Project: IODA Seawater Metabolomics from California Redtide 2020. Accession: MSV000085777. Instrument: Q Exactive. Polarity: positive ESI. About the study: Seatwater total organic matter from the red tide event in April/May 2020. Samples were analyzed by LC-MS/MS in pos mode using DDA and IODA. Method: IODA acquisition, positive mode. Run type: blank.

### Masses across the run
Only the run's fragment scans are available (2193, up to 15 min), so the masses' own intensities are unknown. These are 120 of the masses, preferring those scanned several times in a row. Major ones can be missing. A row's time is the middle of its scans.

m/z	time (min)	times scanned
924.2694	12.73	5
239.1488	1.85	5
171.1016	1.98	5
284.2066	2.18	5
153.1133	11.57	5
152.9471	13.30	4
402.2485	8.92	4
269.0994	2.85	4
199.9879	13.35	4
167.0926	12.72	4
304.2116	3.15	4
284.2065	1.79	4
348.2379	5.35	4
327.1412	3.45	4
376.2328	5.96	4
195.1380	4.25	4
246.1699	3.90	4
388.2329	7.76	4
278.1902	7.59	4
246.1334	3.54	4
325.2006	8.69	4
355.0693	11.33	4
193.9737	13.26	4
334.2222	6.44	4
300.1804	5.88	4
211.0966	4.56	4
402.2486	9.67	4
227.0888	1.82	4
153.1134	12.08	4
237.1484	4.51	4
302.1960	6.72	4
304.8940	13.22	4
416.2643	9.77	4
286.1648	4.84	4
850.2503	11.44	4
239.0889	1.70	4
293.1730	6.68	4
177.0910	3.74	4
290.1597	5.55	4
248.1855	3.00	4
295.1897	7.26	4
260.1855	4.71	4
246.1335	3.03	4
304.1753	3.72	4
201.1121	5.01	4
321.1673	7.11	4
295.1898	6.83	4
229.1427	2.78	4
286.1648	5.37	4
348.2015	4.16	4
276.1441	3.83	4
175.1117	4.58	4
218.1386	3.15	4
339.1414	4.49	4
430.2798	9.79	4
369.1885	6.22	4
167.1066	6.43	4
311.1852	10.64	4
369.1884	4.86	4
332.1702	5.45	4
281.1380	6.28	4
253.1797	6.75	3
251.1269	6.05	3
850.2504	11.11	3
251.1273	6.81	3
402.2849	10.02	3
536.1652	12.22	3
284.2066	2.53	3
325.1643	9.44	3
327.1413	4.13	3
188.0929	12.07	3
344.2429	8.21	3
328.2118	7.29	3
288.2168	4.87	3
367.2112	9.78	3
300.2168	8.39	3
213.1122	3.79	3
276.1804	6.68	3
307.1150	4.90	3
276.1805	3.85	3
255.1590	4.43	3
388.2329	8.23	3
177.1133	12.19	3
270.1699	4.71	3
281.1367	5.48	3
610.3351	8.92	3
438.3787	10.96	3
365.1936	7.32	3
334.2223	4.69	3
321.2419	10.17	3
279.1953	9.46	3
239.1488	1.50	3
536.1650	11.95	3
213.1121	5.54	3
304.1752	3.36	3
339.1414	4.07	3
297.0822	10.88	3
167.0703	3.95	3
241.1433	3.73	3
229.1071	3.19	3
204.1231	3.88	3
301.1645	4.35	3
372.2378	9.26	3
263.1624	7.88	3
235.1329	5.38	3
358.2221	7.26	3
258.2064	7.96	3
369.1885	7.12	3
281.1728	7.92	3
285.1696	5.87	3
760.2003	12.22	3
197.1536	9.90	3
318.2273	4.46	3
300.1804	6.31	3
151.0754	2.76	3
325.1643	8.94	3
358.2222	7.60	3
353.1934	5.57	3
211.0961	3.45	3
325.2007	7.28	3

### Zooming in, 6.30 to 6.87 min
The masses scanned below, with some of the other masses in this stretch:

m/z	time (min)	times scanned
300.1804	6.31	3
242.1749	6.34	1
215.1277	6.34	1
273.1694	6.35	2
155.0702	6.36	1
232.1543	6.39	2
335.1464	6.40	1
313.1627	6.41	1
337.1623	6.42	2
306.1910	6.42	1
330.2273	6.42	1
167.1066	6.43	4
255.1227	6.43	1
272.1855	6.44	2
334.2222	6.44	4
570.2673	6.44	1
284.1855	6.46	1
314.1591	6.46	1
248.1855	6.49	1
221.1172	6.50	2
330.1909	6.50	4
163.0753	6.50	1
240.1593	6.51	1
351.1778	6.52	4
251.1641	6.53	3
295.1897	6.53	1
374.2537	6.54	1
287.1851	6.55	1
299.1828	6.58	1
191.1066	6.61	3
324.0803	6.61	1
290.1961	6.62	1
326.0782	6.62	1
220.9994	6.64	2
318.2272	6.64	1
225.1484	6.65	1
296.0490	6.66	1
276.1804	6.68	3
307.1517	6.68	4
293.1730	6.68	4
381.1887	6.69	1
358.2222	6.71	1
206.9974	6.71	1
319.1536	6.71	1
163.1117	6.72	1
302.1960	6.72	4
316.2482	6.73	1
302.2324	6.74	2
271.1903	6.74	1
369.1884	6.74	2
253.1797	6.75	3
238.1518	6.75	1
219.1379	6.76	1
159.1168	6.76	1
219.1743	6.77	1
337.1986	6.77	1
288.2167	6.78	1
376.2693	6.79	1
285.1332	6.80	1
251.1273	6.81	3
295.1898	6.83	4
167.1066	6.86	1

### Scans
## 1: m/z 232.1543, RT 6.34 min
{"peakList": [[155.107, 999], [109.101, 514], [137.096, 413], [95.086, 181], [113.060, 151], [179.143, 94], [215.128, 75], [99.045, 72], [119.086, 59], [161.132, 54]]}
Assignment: Ion formula C11H22NO4+; adduct and structure open. Confidence 1.00.
Annotated peaks:
95.086 = C7H11+
99.045 = C5H7O2+
109.101 = C8H13+
113.060 = C6H9O2+
119.086 = C9H11+
155.107 = C9H15O2+ loss of C2H7NO2
215.128 = C11H19O4+ loss of NH3

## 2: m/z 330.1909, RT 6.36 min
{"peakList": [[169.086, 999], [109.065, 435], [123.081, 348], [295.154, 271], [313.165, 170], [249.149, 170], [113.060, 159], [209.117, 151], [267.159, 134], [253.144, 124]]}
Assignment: C16H28NO6+; most likely C16H24O6 as [M+NH4]+. No structure assigned. Confidence 0.95.
Annotated peaks:
109.065 = C7H9O+
113.060 = C6H9O2+
169.086 = C9H13O3+
209.117 = C12H17O3+
249.149 = C15H21O3+
253.144 = C14H21O4+ loss of C2H7NO2
267.159 = C15H23O4+ loss of CH5NO2
295.154 = C16H23O5+ loss of H2O + NH3
313.165 = C16H25O6+ loss of NH3

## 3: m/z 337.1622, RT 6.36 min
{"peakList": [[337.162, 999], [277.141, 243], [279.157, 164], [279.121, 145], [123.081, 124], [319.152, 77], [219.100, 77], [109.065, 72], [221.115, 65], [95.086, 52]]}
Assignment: C16H26NaO6+; most likely C16H26O6 as [M+Na]+. No structure assigned. Confidence 0.83.
Annotated peaks:
95.086 = C7H11+
109.065 = C7H9O+
219.100 = C11H16NaO3+
221.115 = C11H18NaO3+
277.141 = C14H22NaO4+ loss of C2H4O2
279.121 = C13H20NaO5+ loss of C3H6O
279.157 = C14H24NaO4+ loss of C2H2O2
319.152 = C16H24NaO5+ loss of H2O
337.162 = C16H26NaO6+ precursor

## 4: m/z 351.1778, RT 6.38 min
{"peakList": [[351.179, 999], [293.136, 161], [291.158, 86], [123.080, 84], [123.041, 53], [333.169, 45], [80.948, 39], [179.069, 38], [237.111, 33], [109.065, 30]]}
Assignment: Ion formula probably C17H28NaO6+. Confidence 0.75.
Annotated peaks:
109.065 = C7H9O+
123.041 = C5H8NaO2+
179.069 = C8H12NaO3+
291.158 = C15H24NaO4+ loss of C2H4O2
293.136 = C14H22NaO5+ loss of C3H6O
333.169 = C17H26NaO5+ loss of H2O
351.179 = C17H28NaO6+ precursor

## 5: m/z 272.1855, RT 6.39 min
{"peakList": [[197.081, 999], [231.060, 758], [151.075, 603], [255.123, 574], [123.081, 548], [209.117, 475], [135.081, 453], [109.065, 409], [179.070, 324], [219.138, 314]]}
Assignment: C14H26NO4+; most likely C14H22O4 as [M+NH4]+. No structure assigned. Confidence 0.89.
Annotated peaks:
109.065 = C7H9O+
135.081 = C9H11O+
209.117 = C12H17O3+
219.138 = C14H19O2+ loss of 2 H2O + NH3

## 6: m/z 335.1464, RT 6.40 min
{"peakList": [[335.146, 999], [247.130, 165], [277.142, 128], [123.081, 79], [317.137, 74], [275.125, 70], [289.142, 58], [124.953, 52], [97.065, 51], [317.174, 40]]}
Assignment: Ion formula probably C16H24NaO6+. Confidence 0.81.
Annotated peaks:
97.065 = C6H9O+
247.130 = C13H20NaO3+ loss of C3H4O3
275.125 = C14H20NaO4+ loss of C2H4O2
277.142 = C14H22NaO4+ loss of C2H2O2
289.142 = C15H22NaO4+ loss of CH2O2
317.137 = C16H22NaO5+ loss of H2O
335.146 = C16H24NaO6+ precursor

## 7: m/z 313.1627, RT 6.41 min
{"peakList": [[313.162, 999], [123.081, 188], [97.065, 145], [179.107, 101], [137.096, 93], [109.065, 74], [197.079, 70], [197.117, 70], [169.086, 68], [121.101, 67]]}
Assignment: Tentative formulas, best first: C16H25O6+, score 0.55; C14H26NaO6+, score 0.21. If right, neutral C16H24O6, [M+H]+. If C16H25O6+: assigned product ions: 197.117 C11H17O3+, 179.107 C11H15O2+, 169.086 C9H13O3+, 109.065 C7H9O+, 97.065 C6H9O+. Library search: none.

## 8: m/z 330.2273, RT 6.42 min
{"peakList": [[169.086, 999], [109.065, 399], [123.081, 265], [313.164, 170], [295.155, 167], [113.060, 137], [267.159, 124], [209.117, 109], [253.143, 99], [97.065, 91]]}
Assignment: C17H32NO5+; most likely C17H28O5 as [M+NH4]+. No structure assigned. Confidence 0.97.
Annotated peaks:
97.065 = C6H9O+
109.065 = C7H9O+
113.060 = C6H9O2+
169.086 = C9H13O3+
253.143 = C14H21O4+
267.159 = C15H23O4+

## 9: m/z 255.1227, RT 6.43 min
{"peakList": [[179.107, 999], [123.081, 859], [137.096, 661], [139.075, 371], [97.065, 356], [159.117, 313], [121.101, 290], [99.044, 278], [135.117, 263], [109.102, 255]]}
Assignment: Ion formula C13H19O5+; adduct and structure open. Confidence 0.96.
Annotated peaks:
97.065 = C6H9O+
99.044 = C5H7O2+
109.102 = C8H13+
135.117 = C10H15+
139.075 = C8H11O2+
159.117 = C12H15+ loss of CH4O5
179.107 = C11H15O2+ loss of C2H4O3

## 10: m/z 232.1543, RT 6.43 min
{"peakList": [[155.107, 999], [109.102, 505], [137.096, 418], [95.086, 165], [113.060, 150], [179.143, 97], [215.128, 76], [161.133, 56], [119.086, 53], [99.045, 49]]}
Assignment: Ion formula C11H22NO4+; adduct and structure open. Confidence 1.00.
Annotated peaks:
95.086 = C7H11+
99.045 = C5H7O2+
109.102 = C8H13+
113.060 = C6H9O2+
119.086 = C9H11+
155.107 = C9H15O2+ loss of C2H7NO2
215.128 = C11H19O4+ loss of NH3

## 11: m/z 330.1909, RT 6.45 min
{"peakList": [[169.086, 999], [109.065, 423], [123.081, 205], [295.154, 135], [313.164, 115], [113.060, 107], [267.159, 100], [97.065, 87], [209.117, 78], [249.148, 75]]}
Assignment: C16H28NO6+; most likely C16H24O6 as [M+NH4]+. No structure assigned. Confidence 0.97.
Annotated peaks:
97.065 = C6H9O+
109.065 = C7H9O+
113.060 = C6H9O2+
169.086 = C9H13O3+
209.117 = C12H17O3+
249.148 = C15H21O3+
267.159 = C15H23O4+ loss of CH5NO2
295.154 = C16H23O5+ loss of H2O + NH3
313.164 = C16H25O6+ loss of NH3

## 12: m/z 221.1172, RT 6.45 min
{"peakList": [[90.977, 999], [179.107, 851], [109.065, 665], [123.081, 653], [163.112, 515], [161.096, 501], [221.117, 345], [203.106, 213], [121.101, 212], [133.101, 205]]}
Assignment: Ion formula C13H17O3+; adduct and structure open. Confidence 1.00.
Annotated peaks:
109.065 = C7H9O+
133.101 = C10H13+ loss of C3H4O3
161.096 = C11H13O+ loss of C2H4O2
163.112 = C11H15O+ loss of C2H2O2
179.107 = C11H15O2+ loss of C2H2O
203.106 = C13H15O2+ loss of H2O
221.117 = C13H17O3+ precursor

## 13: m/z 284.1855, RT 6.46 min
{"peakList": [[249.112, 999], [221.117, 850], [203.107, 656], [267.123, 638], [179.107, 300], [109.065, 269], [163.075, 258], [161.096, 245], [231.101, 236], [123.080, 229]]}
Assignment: C15H26NO4+; most likely C15H22O4 as [M+NH4]+. No structure assigned. Confidence 0.75.
Annotated peaks:
109.065 = C7H9O+
179.107 = C11H15O2+
203.107 = C13H15O2+
221.117 = C13H17O3+

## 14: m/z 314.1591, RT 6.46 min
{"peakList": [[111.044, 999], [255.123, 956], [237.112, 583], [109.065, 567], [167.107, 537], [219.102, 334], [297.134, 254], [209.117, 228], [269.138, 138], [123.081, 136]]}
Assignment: Ion formula C15H24NO6+; adduct and structure open. Confidence 1.00.
Annotated peaks:
109.065 = C7H9O+
111.044 = C6H7O2+
167.107 = C10H15O2+
209.117 = C12H17O3+
219.102 = C13H15O3+
237.112 = C13H17O4+ loss of C2H7NO2
255.123 = C13H19O5+ loss of C2H5NO
269.138 = C14H21O5+ loss of CH3NO
297.134 = C15H21O6+ loss of NH3

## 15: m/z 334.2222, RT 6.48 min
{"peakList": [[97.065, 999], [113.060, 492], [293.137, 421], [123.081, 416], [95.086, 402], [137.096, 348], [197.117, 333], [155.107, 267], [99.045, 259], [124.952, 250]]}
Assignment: Ion formula probably C16H32NO6+. Confidence 0.74.
Annotated peaks:
95.086 = C7H11+
97.065 = C6H9O+
99.045 = C5H7O2+
113.060 = C6H9O2+
155.107 = C9H15O2+

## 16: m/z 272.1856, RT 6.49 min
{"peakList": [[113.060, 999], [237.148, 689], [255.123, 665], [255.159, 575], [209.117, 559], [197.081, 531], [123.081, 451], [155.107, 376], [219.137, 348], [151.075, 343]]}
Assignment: C14H26NO4+; most likely C14H22O4 as [M+NH4]+. No structure assigned. Confidence 0.97.
Annotated peaks:
113.060 = C6H9O2+
155.107 = C9H15O2+
209.117 = C12H17O3+
219.137 = C14H19O2+ loss of 2 H2O + NH3
237.148 = C14H21O3+ loss of H2O + NH3
255.159 = C14H23O4+ loss of NH3

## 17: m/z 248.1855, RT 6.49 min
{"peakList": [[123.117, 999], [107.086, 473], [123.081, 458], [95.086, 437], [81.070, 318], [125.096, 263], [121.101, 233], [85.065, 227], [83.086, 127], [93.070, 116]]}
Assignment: C12H26NO4+; most likely C12H22O4 as [M+NH4]+. No structure assigned. Confidence 0.86.
Annotated peaks:
81.070 = C6H9+
83.086 = C6H11+
85.065 = C5H9O+
93.070 = C7H9+
95.086 = C7H11+
107.086 = C8H11+
123.117 = C9H15+
125.096 = C8H13O+

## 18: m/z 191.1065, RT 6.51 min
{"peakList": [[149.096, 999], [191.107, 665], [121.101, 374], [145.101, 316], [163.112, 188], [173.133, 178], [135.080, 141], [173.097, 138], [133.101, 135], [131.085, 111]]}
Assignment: Ion formula C12H15O2+; adduct and structure open. Confidence 1.00.
Annotated peaks:
131.085 = C10H11+ loss of C2H4O2
133.101 = C10H13+ loss of C2H2O2
135.080 = C9H11O+ loss of C3H4O
145.101 = C11H13+ loss of CH2O2
149.096 = C10H13O+ loss of C2H2O
163.112 = C11H15O+ loss of CO
173.097 = C12H13O+ loss of H2O
191.107 = C12H15O2+ precursor

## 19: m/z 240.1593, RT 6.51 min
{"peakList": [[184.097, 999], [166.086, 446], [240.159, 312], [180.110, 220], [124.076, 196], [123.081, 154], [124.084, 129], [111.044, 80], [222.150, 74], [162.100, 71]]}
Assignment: C13H22NO3+; most likely C13H21NO3 as [M+H]+. No structure assigned. Confidence 0.96.
Annotated peaks:
111.044 = C6H7O2+
124.076 = C7H10NO+
166.086 = C9H12NO2+ loss of C4H10O
184.097 = C9H14NO3+ loss of C4H8
222.150 = C13H20NO2+ loss of H2O
240.159 = C13H22NO3+ precursor

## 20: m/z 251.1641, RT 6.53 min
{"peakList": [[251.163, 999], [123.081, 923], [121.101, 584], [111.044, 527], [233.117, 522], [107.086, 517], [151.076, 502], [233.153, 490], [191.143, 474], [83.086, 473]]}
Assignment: Ion formula C15H23O3+; adduct and structure open. Confidence 1.00.
Annotated peaks:
83.086 = C6H11+
107.086 = C8H11+
111.044 = C6H7O2+
151.076 = C9H11O2+
191.143 = C13H19O+ loss of C2H4O2
233.153 = C15H21O2+ loss of H2O
251.163 = C15H23O3+ precursor

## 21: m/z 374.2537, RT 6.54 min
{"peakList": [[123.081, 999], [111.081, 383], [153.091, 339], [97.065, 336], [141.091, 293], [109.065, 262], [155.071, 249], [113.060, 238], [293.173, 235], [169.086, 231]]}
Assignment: C19H36NO6+; most likely C19H32O6 as [M+NH4]+. No structure assigned. Confidence 0.92.
Annotated peaks:
97.065 = C6H9O+
109.065 = C7H9O+
111.081 = C7H11O+
113.060 = C6H9O2+
141.091 = C8H13O2+
153.091 = C9H13O2+
155.071 = C8H11O3+
169.086 = C9H13O3+

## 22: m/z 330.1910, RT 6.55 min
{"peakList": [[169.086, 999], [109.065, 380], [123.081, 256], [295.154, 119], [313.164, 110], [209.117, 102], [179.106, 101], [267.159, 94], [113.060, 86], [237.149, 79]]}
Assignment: C16H28NO6+; most likely C16H24O6 as [M+NH4]+. No structure assigned. Confidence 0.95.
Annotated peaks:
109.065 = C7H9O+
113.060 = C6H9O2+
169.086 = C9H13O3+
179.106 = C11H15O2+
209.117 = C12H17O3+
237.149 = C14H21O3+ loss of C2H7NO3
267.159 = C15H23O4+ loss of CH5NO2
295.154 = C16H23O5+ loss of H2O + NH3
313.164 = C16H25O6+ loss of NH3

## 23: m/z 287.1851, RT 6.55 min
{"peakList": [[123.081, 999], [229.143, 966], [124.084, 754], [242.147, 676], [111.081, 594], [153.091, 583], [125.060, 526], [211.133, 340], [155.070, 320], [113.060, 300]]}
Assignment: C15H27O5+; most likely C15H26O5 as [M+H]+. No structure assigned. Confidence 0.85.
Annotated peaks:
111.081 = C7H11O+
113.060 = C6H9O2+
125.060 = C7H9O2+
153.091 = C9H13O2+
155.070 = C8H11O3+
211.133 = C12H19O3+ loss of C3H8O2
229.143 = C12H21O4+ loss of C3H6O

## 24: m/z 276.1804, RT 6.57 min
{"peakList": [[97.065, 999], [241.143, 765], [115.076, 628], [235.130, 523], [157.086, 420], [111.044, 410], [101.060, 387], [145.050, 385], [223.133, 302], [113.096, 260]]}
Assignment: C13H26NO5+; most likely C13H22O5 as [M+NH4]+. No structure assigned. Confidence 0.99.
Annotated peaks:
97.065 = C6H9O+
101.060 = C5H9O2+
111.044 = C6H7O2+
113.096 = C7H13O+
115.076 = C6H11O2+
145.050 = C6H9O4+
157.086 = C8H13O3+
223.133 = C13H19O3+ loss of 2 H2O + NH3
241.143 = C13H21O4+ loss of H2O + NH3

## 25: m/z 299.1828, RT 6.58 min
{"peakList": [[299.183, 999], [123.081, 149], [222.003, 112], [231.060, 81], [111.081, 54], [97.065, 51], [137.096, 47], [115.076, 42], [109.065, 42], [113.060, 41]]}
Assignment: Low-mass fragments fit 97.065 C6H9O+. Formula: undetermined. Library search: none.

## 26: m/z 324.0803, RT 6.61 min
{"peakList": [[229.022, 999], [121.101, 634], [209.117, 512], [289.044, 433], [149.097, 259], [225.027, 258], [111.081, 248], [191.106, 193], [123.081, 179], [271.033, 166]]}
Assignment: Ion formula probably C12H23BrNO4+. Confidence 0.73.
Annotated peaks:
111.081 = C7H11O+
149.097 = C10H13O+
225.027 = C11H14Br+
229.022 = C10H14BrO+
271.033 = C12H16BrO2+ loss of 2 H2O + NH3
289.044 = C12H18BrO3+ loss of H2O + NH3

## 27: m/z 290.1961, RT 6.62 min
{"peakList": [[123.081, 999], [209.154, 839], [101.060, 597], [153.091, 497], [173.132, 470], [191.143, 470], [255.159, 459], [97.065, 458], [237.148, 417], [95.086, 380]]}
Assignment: C14H28NO5+; most likely C14H24O5 as [M+NH4]+. No structure assigned. Confidence 0.95.
Annotated peaks:
95.086 = C7H11+
97.065 = C6H9O+
101.060 = C5H9O2+
153.091 = C9H13O2+
173.132 = C13H17+
191.143 = C13H19O+
209.154 = C13H21O2+
237.148 = C14H21O3+ loss of 2 H2O + NH3
255.159 = C14H23O4+ loss of H2O + NH3

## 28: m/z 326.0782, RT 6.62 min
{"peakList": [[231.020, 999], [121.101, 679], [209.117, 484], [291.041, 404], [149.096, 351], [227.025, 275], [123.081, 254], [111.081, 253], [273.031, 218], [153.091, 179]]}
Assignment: Neutral losses: H2O + NH3 to 291.041. Tentative formulas, best first: C14H17NO6P+, score 0.51. If right, neutral C14H16NO6P, [M+H]+. If C14H17NO6P+: peaks explained: 291.041 C14H12O5P+, 273.031 C14H10O4P+, 231.020 C12H8O3P+, 209.117 C12H17O3+, 153.091 C9H13O2+, 149.096 C10H13O+, 111.081 C7H11O+. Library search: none.

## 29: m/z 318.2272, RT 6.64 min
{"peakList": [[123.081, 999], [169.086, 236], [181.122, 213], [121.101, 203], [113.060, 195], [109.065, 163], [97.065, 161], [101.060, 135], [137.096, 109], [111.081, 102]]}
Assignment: C16H32NO5+; most likely C16H28O5 as [M+NH4]+. No structure assigned. Confidence 0.72.
Annotated peaks:
97.065 = C6H9O+
101.060 = C5H9O2+
109.065 = C7H9O+
111.081 = C7H11O+
113.060 = C6H9O2+
169.086 = C9H13O3+

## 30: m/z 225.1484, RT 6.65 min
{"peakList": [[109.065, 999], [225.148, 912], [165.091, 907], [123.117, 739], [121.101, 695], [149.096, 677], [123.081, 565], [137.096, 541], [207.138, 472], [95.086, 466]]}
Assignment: C13H21O3+; most likely C13H20O3 as [M+H]+. No structure assigned. Confidence 0.87.
Annotated peaks:
95.086 = C7H11+
109.065 = C7H9O+
123.117 = C9H15+
149.096 = C10H13O+ loss of C3H8O2
165.091 = C10H13O2+ loss of C3H8O
207.138 = C13H19O2+ loss of H2O
225.148 = C13H21O3+ precursor

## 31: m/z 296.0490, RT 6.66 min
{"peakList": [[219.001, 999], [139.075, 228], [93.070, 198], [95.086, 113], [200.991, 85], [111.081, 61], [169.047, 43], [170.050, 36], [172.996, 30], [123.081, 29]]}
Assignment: C10H19BrNO4+; most likely C10H15BrO4 as [M+NH4]+. No structure assigned. Confidence 0.99.
Annotated peaks:
93.070 = C7H9+
95.086 = C7H11+
111.081 = C7H11O+
139.075 = C8H11O2+
200.991 = C8H10BrO+
219.001 = C8H12BrO2+ loss of C2H7NO2

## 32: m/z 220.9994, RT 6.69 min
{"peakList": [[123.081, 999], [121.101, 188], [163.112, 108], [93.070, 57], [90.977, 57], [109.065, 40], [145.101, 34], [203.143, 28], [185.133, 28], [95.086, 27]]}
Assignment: Formula: undetermined. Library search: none.

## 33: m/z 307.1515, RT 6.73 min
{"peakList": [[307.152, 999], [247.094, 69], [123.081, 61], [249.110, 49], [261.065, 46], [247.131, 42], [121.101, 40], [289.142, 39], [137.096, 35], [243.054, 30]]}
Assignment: C15H24NaO5+; most likely C15H24O5 as [M+Na]+. No structure assigned. Confidence 0.77.
Annotated peaks:
247.094 = C12H16NaO4+ loss of C3H8O
247.131 = C13H20NaO3+ loss of C2H4O2
249.110 = C12H18NaO4+ loss of C3H6O
289.142 = C15H22NaO4+ loss of H2O
307.152 = C15H24NaO5+ precursor

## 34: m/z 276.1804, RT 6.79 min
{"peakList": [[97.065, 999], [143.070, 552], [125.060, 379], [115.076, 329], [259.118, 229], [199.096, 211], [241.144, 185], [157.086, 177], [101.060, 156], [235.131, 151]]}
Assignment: C13H26NO5+; most likely C13H22O5 as [M+NH4]+. No structure assigned. Confidence 0.97.
Annotated peaks:
97.065 = C6H9O+
101.060 = C5H9O2+
115.076 = C6H11O2+
125.060 = C7H9O2+
143.070 = C7H11O3+
157.086 = C8H13O3+
199.096 = C10H15O4+
241.144 = C13H21O4+ loss of H2O + NH3

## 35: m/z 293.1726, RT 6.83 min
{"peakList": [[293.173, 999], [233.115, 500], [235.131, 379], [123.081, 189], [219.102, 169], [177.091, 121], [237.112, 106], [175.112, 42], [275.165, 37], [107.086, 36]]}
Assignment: Ion formula probably C15H26NaO4+. Confidence 0.65.
Annotated peaks:
107.086 = C8H11+
175.112 = C12H15O+
233.115 = C12H18NaO3+ loss of C3H8O
235.131 = C12H20NaO3+ loss of C3H6O
293.173 = C15H26NaO4+ precursor

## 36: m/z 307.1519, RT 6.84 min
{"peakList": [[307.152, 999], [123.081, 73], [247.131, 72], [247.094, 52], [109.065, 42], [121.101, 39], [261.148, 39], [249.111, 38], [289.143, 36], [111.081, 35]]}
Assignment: C15H24NaO5+; most likely C15H24O5 as [M+Na]+. No structure assigned. Confidence 0.74.
Annotated peaks:
109.065 = C7H9O+
111.081 = C7H11O+
247.094 = C12H16NaO4+ loss of C3H8O
247.131 = C13H20NaO3+ loss of C2H4O2
249.111 = C12H18NaO4+ loss of C3H6O
261.148 = C14H22NaO3+ loss of CH2O2
289.143 = C15H22NaO4+ loss of H2O
307.152 = C15H24NaO5+ precursor

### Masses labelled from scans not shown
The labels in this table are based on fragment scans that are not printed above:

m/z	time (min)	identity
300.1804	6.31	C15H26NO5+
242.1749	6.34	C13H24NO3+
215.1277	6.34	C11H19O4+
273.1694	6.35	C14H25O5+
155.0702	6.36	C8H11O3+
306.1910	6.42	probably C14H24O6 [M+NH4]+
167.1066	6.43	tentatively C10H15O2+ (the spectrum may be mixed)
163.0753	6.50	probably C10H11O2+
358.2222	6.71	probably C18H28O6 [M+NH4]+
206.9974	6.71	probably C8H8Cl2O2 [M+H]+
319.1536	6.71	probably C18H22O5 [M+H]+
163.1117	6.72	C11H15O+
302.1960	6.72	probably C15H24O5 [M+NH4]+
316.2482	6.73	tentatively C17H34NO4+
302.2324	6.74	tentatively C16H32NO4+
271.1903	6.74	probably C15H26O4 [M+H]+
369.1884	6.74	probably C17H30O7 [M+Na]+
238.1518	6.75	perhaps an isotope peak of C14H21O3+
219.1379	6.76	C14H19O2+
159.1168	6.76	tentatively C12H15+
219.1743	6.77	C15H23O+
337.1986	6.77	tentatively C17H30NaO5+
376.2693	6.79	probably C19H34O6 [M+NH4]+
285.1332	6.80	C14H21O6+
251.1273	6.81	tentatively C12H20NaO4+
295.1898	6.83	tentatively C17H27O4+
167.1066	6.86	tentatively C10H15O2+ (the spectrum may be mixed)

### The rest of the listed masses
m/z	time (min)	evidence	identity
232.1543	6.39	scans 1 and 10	C11H22NO4+
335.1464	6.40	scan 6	tentatively C16H24NaO6+
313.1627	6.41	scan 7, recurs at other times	no label (perhaps background, or a peak's tail)
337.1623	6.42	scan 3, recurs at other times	probably C16H26O6 [M+Na]+ (perhaps background, or a peak's tail)
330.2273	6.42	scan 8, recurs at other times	probably C17H28O5 [M+NH4]+ (perhaps background, or a peak's tail)
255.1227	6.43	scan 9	C13H19O5+
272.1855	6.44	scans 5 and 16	probably C14H22O4 [M+NH4]+
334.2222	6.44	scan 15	tentatively C16H32NO6+
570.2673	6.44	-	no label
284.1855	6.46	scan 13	probably C15H22O4 [M+NH4]+
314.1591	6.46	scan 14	C15H24NO6+
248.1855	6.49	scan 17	probably C12H22O4 [M+NH4]+
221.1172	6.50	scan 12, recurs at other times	C13H17O3+ (perhaps background, or a peak's tail)
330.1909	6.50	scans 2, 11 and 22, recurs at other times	probably C16H24O6 [M+NH4]+ (perhaps background, or a peak's tail)
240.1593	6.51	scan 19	probably C13H21NO3 [M+H]+
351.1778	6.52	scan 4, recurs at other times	tentatively C17H28NaO6+ (perhaps background, or a peak's tail)
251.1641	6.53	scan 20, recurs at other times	C15H23O3+ (perhaps background, or a peak's tail)
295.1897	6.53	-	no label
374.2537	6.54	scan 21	probably C19H32O6 [M+NH4]+
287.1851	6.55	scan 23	probably C15H26O5 [M+H]+
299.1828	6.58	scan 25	no label
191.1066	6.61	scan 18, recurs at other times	C12H15O2+ (perhaps background, or a peak's tail)
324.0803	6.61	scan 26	tentatively C12H23BrNO4+
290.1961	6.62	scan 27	probably C14H24O5 [M+NH4]+
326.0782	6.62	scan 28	no label
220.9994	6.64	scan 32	no label
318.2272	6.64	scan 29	probably C16H28O5 [M+NH4]+
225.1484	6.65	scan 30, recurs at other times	probably C13H20O3 [M+H]+ (perhaps background, or a peak's tail)
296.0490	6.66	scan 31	probably C10H15BrO4 [M+NH4]+
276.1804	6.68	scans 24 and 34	probably C13H22O5 [M+NH4]+
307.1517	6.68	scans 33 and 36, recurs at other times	probably C15H24O5 [M+Na]+ (perhaps background, or a peak's tail)
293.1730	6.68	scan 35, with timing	probably [M+Na]+ of the molecule that gives 271.1903 (C15H26O4)
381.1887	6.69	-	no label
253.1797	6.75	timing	probably [M+H-H2O]+ of the molecule that gives 271.1903 (C15H26O4)
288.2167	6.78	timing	probably [M+NH4]+ of the molecule that gives 271.1903 (C15H26O4)

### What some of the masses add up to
- At 6.74 min, 4 masses probably come from one molecule, C15H26O4: 271.1903 [M+H]+, 293.1730 [M+Na]+, 288.2167 [M+NH4]+ and 253.1797 [M+H-H2O]+.